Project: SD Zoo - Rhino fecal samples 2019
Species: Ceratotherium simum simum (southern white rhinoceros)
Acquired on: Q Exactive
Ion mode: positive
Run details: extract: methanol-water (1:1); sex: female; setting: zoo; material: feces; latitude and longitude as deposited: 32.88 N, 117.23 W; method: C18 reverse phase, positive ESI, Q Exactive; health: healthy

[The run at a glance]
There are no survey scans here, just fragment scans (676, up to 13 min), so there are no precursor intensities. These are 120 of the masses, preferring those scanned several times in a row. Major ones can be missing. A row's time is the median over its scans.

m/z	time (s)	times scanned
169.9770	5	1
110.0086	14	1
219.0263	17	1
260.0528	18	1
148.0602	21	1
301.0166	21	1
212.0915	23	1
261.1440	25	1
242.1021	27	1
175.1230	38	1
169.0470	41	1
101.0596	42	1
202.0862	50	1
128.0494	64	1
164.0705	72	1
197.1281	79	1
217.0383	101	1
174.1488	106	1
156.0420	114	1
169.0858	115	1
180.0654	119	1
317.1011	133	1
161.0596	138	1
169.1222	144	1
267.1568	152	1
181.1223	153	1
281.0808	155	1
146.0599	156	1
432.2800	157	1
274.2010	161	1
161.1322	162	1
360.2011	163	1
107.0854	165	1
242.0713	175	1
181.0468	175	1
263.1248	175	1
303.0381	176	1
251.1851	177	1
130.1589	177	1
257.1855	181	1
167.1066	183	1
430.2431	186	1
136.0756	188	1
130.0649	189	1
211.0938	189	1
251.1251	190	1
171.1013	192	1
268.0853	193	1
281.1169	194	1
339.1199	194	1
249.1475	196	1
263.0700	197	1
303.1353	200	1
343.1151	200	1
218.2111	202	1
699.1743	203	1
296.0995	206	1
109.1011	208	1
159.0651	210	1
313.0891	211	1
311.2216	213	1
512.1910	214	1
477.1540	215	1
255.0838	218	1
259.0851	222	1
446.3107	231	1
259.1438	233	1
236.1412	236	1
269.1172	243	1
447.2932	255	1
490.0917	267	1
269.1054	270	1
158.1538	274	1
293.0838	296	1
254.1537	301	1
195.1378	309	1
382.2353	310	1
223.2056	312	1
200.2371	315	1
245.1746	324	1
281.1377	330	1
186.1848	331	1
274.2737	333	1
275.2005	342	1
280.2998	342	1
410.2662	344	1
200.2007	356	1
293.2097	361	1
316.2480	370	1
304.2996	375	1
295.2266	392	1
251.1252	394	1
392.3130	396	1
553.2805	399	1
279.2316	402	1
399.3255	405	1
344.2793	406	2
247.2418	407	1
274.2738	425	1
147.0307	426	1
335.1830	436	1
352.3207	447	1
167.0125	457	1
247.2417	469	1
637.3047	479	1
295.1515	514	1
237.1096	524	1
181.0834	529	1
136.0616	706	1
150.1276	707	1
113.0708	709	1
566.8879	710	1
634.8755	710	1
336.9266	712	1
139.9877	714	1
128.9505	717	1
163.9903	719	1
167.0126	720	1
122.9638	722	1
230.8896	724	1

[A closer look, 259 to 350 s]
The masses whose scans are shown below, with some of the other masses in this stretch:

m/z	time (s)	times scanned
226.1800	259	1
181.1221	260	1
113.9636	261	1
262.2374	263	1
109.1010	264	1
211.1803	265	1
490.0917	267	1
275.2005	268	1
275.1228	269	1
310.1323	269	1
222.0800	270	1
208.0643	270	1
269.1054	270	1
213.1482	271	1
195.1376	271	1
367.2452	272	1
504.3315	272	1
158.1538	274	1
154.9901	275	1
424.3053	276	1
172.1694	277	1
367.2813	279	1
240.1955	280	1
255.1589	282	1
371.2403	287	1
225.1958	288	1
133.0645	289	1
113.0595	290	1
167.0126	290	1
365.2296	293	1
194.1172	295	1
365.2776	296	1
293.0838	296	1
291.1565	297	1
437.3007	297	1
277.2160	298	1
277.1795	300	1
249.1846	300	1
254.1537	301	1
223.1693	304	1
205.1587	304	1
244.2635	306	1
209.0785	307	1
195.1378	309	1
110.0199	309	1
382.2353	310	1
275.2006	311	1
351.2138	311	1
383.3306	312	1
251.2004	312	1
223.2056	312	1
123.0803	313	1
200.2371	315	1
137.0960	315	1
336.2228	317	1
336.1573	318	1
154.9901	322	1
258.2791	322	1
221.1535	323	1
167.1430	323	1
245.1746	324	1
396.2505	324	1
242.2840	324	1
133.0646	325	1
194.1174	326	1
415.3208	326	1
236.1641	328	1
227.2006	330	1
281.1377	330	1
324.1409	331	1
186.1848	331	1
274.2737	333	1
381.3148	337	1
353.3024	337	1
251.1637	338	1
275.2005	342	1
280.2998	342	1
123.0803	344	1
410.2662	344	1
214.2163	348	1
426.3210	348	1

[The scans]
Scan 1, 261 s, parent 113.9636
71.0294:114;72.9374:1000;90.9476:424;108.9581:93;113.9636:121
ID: Likely iron adduct ion: FeC2H4NO+.

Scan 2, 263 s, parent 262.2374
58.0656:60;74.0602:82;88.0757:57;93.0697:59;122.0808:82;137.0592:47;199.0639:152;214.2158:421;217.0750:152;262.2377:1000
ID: Best ion formula, uncertain: C14H32NO3+.
Ranked candidates for C14H32NO3 [M]+: CCCCCCCCCC[N+](CO)(CO)CCO (in silico) (11%); CCCCCCCCCC[N+](O)(CCO)CCO (in silico) (6%); not listed (83%)

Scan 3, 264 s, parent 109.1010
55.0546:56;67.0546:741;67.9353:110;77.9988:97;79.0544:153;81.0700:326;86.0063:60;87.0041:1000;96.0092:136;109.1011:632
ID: Losses from the precursor: C2H4 to 81.0700, C3H6 to 67.0546. Ion formula C8H13+; adduct and structure open.

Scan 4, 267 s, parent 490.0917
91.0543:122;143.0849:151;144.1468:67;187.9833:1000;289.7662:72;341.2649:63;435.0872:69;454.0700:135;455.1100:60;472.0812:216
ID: Losses from the precursor: H2O to 472.0812, 2 H2O to 454.0700. Low-mass fragments fit 91.0543 C7H7+.

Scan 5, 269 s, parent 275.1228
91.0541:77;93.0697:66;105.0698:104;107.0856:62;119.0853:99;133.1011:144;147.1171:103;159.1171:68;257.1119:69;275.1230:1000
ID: Losses from the precursor: H2O to 257.1119. Low-mass fragments fit 147.1171 C11H15+, 133.1011 C10H13+, 119.0853 C9H11+, 105.0698 C8H9+, 91.0541 C7H7+. Possible markers: 91.0541 (benzyl or tropylium). Tentative formulas, best first: C11H19N2O6+ 0.64; C13H24O2PS+ 0.11. Top candidate: [M+H]+ of C11H18N2O6.

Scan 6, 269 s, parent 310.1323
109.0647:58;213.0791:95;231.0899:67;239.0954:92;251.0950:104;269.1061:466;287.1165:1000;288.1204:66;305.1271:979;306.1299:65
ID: Low-mass fragments fit 109.0647 C7H9O+.

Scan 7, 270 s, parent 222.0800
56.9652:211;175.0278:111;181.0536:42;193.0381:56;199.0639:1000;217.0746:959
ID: Likely calcium adduct ion: CaC10H16NO2+.

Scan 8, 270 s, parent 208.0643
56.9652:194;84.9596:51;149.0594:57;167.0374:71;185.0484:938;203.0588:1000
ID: Likely calcium adduct ion: CaC9H14NO2+.

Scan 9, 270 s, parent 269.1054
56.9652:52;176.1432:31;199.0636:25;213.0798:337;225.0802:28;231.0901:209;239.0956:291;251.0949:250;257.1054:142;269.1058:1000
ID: Reads as metal adduct ion.

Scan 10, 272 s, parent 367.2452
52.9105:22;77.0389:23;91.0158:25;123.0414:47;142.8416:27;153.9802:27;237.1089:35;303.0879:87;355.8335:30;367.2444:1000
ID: Ion formula C19H36NaO5+; adduct and structure open. A better scan would help confirm this.

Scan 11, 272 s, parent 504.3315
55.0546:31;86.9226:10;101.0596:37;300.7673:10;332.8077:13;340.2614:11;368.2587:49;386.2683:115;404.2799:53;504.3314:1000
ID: Likely formula C29H45NO6 ([M+H]+, ion C29H46NO6+).

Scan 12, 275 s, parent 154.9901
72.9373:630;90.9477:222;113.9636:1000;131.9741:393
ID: Reads as inorganic or metal-containing ion.

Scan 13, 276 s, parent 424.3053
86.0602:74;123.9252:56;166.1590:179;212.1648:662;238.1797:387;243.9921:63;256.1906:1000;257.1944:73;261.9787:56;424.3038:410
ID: Best ion formula, uncertain: C24H42NO5+.

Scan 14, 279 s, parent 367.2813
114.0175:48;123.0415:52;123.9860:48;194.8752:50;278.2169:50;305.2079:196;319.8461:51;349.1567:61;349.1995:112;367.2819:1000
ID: Best ion formula, uncertain: C20H40NaO4+. A better scan would help confirm this.

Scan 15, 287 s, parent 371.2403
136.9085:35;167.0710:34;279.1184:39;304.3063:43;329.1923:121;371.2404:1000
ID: Best ion formula, uncertain: C18H36NaO6+.

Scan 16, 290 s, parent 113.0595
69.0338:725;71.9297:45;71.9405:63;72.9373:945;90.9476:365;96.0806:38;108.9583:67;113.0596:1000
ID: Ion formula C6H9O2+; adduct and structure open.

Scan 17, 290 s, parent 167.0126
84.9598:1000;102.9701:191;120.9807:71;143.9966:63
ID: Reads as inorganic or metal-containing ion.

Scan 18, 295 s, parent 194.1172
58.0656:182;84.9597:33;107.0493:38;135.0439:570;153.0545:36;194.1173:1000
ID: Losses from the precursor: C3H9N to 135.0439. [M]+ of C11H16NO2; best candidate, uncertain: (4-carboxyphenyl)methyl-trimethylazanium, C[N+](C)(C)Cc1ccc(C(=O)O)cc1.
Ranked candidates for C11H16NO2 [M]+: (4-carboxyphenyl)methyl-trimethylazanium, C[N+](C)(C)Cc1ccc(C(=O)O)cc1 (56%); (3-carboxyphenyl)methyl-trimethylazanium, C[N+](C)(C)Cc1cccc(C(=O)O)c1 (6%); not listed (38%)

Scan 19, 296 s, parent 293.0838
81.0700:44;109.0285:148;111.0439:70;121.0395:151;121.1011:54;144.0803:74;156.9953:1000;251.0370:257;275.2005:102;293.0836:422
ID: Losses from the precursor: C3H6 to 251.0370. Likely 4-((4-Isopropoxyphenyl)sulfonyl)phenol, CC(C)Oc1ccc(S(=O)(=O)c2ccc(O)cc2)cc1 (C15H16O4S, [M+H]+).
Ranked candidates for C15H16O4S [M+H]+: 4-((4-Isopropoxyphenyl)sulfonyl)phenol, CC(C)Oc1ccc(S(=O)(=O)c2ccc(O)cc2)cc1 (81%); not listed (19%)

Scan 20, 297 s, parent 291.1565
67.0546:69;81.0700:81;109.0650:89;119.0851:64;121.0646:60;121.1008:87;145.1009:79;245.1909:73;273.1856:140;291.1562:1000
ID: Ion formula C15H24NaO4+; adduct and structure open. This ion alone may not settle the call.

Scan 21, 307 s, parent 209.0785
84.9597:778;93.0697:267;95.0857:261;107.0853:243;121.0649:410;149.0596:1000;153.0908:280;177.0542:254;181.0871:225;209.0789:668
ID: Best ion formula, uncertain: C9H14NaO4+. This ion alone may not settle the call.

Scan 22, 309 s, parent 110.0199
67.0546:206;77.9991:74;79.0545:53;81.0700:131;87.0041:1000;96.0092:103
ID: No confident match or formula.

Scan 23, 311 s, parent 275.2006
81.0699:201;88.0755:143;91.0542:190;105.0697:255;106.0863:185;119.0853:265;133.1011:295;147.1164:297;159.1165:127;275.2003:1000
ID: Low-mass fragments fit 147.1164 C11H15+, 133.1011 C10H13+, 119.0853 C9H11+, 105.0697 C8H9+, 81.0699 C6H9+.

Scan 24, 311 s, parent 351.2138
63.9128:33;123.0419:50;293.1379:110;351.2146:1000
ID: Best ion formula, uncertain: C18H32NaO5+. This ion alone may not settle the call.

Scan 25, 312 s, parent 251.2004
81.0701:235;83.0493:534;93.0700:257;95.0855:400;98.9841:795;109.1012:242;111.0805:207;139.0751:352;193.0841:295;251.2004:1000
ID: Ion formula C16H27O2+; adduct and structure open.

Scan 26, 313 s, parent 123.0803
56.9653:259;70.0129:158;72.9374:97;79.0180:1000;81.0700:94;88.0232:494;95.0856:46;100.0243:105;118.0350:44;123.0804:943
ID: Likely formula C8H10O ([M+H]+, ion C8H11O+).

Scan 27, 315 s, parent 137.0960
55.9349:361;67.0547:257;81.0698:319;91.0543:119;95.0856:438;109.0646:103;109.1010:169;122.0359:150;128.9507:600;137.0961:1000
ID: Losses from the precursor: CO to 109.1010, C2H4 to 109.0646, C2H2O to 95.0856, C2H6O to 91.0543. Ion formula C9H13O+; adduct and structure open.

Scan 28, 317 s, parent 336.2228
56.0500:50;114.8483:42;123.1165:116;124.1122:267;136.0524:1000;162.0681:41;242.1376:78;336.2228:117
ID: Low-mass fragments fit 124.1122 C8H14N+, 123.1165 C9H15+.

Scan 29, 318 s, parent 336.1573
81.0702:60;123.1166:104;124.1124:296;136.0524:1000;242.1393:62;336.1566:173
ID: Best ion formula, uncertain: C15H27ClNO5+.
Ranked candidates for C15H26ClNO5 [M+H]+: CC1(C)CC(OC(=O)CCC(=O)O)CC(C)(C)N1OCCCl (in silico) (15%); not listed (85%)

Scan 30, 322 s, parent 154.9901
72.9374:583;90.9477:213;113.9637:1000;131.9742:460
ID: Reads as inorganic or metal-containing ion.

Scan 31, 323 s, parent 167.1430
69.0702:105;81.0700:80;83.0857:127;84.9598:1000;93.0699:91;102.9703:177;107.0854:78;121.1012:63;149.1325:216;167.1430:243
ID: Losses from the precursor: H2O to 149.1325. Ion formula C11H19O+; adduct and structure open. Some main peaks are unassigned, so the spectrum may be mixed.

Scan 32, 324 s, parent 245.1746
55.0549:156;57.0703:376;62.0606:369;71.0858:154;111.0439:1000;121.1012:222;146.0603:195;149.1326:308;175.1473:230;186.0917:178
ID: Best ion formula, uncertain: C13H25O4+.

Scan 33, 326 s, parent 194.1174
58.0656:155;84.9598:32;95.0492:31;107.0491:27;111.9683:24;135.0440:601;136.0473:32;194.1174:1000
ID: Losses from the precursor: C3H9N to 135.0440. [M]+ of C11H16NO2; best candidate, uncertain: (4-carboxyphenyl)methyl-trimethylazanium, C[N+](C)(C)Cc1ccc(C(=O)O)cc1.
Ranked candidates for C11H16NO2 [M]+: (4-carboxyphenyl)methyl-trimethylazanium, C[N+](C)(C)Cc1ccc(C(=O)O)cc1 (56%); (3-carboxyphenyl)methyl-trimethylazanium, C[N+](C)(C)Cc1cccc(C(=O)O)c1 (6%); not listed (38%)

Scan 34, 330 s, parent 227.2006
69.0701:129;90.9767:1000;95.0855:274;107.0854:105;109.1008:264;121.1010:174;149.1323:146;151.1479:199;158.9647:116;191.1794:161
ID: Losses from the precursor: 2 H2O to 191.1794. Likely formula C14H26O2 ([M+H]+, ion C14H27O2+).

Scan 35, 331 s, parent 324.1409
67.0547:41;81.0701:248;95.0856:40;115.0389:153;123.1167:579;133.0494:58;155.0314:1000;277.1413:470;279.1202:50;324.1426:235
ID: Likely formula C14H23NO6 ([M+Na]+, ion C14H23NNaO6+). Class: Fatty Acyls.

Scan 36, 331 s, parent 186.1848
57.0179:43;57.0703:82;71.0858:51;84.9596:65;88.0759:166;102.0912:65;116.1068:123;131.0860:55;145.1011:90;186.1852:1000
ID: Likely formula C11H23NO ([M+H]+, ion C11H24NO+).

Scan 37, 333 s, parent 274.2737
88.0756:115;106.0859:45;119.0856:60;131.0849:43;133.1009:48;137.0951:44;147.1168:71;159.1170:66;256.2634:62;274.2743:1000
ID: Losses from the precursor: H2O to 256.2634. Ion formula C16H36NO2+; adduct and structure open.

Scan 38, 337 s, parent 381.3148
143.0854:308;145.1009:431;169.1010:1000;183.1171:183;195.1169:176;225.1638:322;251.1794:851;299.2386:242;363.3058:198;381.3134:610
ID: Ion formula C27H41O+; adduct and structure open.

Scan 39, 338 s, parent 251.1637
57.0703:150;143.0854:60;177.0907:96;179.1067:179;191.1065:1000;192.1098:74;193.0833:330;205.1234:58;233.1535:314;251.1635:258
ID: Likely formula C15H22O3 ([M+H]+, ion C15H23O3+).

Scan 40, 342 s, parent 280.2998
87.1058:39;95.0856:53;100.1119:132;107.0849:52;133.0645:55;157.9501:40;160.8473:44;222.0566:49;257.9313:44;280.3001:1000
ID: Best ion formula, uncertain: C19H38N+.

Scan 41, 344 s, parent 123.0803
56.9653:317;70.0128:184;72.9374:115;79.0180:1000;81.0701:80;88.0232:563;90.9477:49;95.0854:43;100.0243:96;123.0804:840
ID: Likely formula C8H10O ([M+H]+, ion C8H11O+).

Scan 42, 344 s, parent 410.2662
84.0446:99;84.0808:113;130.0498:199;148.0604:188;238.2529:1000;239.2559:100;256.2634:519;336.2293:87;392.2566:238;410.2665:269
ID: [M+H]+ of LPE O-14:1, C19H40NO6P.

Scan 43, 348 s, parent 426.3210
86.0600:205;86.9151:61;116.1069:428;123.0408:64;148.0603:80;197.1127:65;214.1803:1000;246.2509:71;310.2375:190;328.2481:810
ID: Low-mass fragments fit 148.0603 C5H10NO4+, 116.1069 C6H14NO+, 86.0600 C4H8NO+. Tentative formulas, best first: C24H44NO5+ 0.84.

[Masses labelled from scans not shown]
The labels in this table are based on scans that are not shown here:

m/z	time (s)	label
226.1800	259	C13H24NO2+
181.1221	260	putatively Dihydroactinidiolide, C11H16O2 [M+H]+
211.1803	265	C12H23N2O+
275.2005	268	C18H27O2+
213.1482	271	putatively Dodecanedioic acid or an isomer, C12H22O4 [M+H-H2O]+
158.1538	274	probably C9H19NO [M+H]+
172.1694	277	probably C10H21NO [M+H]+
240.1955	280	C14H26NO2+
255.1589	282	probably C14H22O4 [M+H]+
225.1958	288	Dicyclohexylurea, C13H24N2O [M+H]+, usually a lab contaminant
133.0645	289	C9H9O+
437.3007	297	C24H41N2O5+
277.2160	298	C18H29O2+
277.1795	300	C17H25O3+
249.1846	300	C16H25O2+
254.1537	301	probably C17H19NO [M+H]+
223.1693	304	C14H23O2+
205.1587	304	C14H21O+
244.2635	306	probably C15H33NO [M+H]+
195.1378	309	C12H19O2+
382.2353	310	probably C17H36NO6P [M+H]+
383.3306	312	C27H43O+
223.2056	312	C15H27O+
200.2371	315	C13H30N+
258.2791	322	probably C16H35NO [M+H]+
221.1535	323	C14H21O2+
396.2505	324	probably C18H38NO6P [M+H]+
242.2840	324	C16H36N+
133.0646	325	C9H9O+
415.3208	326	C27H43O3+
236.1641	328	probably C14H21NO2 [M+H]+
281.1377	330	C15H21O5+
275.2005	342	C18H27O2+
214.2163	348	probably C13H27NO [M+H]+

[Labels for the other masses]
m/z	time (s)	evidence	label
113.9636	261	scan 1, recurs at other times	probably an iron adduct ion (perhaps background, or a peak's tail)
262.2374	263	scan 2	tentatively C14H32NO3+
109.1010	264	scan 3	probably C8H13+
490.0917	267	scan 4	unassigned
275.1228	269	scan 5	unassigned
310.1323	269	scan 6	unassigned
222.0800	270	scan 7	probably a calcium adduct ion
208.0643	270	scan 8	probably a calcium adduct ion
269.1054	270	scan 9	probably a metal adduct ion
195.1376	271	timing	probably [M+H-2H2O]+ of the molecule that gives 213.1482 (putatively Dodecanedioic acid or an isomer)
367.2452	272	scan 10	probably C19H36NaO5+
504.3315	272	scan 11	probably C29H45NO6 [M+H]+
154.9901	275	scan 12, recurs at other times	probably an inorganic or metal-containing ion (perhaps background, or a peak's tail)
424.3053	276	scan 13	tentatively C24H42NO5+
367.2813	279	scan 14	tentatively C20H40NaO4+
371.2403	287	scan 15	tentatively C18H36NaO6+
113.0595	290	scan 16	probably C6H9O2+
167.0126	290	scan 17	probably an inorganic or metal-containing ion
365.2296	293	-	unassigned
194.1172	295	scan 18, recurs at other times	tentatively (4-carboxyphenyl)methyl-trimethylazanium, C11H16NO2 [M]+, usually a lab contaminant (perhaps background, or a peak's tail)
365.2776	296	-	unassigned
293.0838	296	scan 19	likely 4-((4-Isopropoxyphenyl)sulfonyl)phenol, C15H16O4S [M+H]+, usually a lab contaminant
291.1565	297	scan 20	probably C15H24NaO4+
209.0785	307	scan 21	tentatively C9H14NaO4+
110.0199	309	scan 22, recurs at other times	unassigned (perhaps background, or a peak's tail)
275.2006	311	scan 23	unassigned
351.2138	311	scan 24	tentatively C18H32NaO5+
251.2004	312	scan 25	C16H27O2+
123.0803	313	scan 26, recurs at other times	probably C8H10O [M+H]+ (perhaps background, or a peak's tail)
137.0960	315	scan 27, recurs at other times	C9H13O+ (perhaps background, or a peak's tail)
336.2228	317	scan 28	unassigned
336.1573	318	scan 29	tentatively C15H27ClNO5+
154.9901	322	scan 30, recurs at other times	probably an inorganic or metal-containing ion (perhaps background, or a peak's tail)
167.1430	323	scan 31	probably C11H19O+ (the spectrum may be mixed)
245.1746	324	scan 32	tentatively C13H25O4+
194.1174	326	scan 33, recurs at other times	tentatively (4-carboxyphenyl)methyl-trimethylazanium, C11H16NO2 [M]+, usually a lab contaminant (perhaps background, or a peak's tail)
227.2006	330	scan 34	probably C14H26O2 [M+H]+
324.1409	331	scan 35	probably C14H23NO6 [M+Na]+
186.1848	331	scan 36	probably C11H23NO [M+H]+
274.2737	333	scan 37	probably C16H36NO2+
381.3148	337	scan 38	C27H41O+
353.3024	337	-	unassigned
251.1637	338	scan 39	probably C15H22O3 [M+H]+
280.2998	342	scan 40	tentatively C19H38N+
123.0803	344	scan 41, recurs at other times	probably C8H10O [M+H]+ (perhaps background, or a peak's tail)
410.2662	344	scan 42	LPE O-14:1, C19H40NO6P [M+H]+
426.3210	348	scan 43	unassigned

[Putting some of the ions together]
- At 271 s, 2 masses probably come from one molecule, putatively Dodecanedioic acid or an isomer (C12H22O4): 213.1482 [M+H-H2O]+ and 195.1376 [M+H-2H2O]+.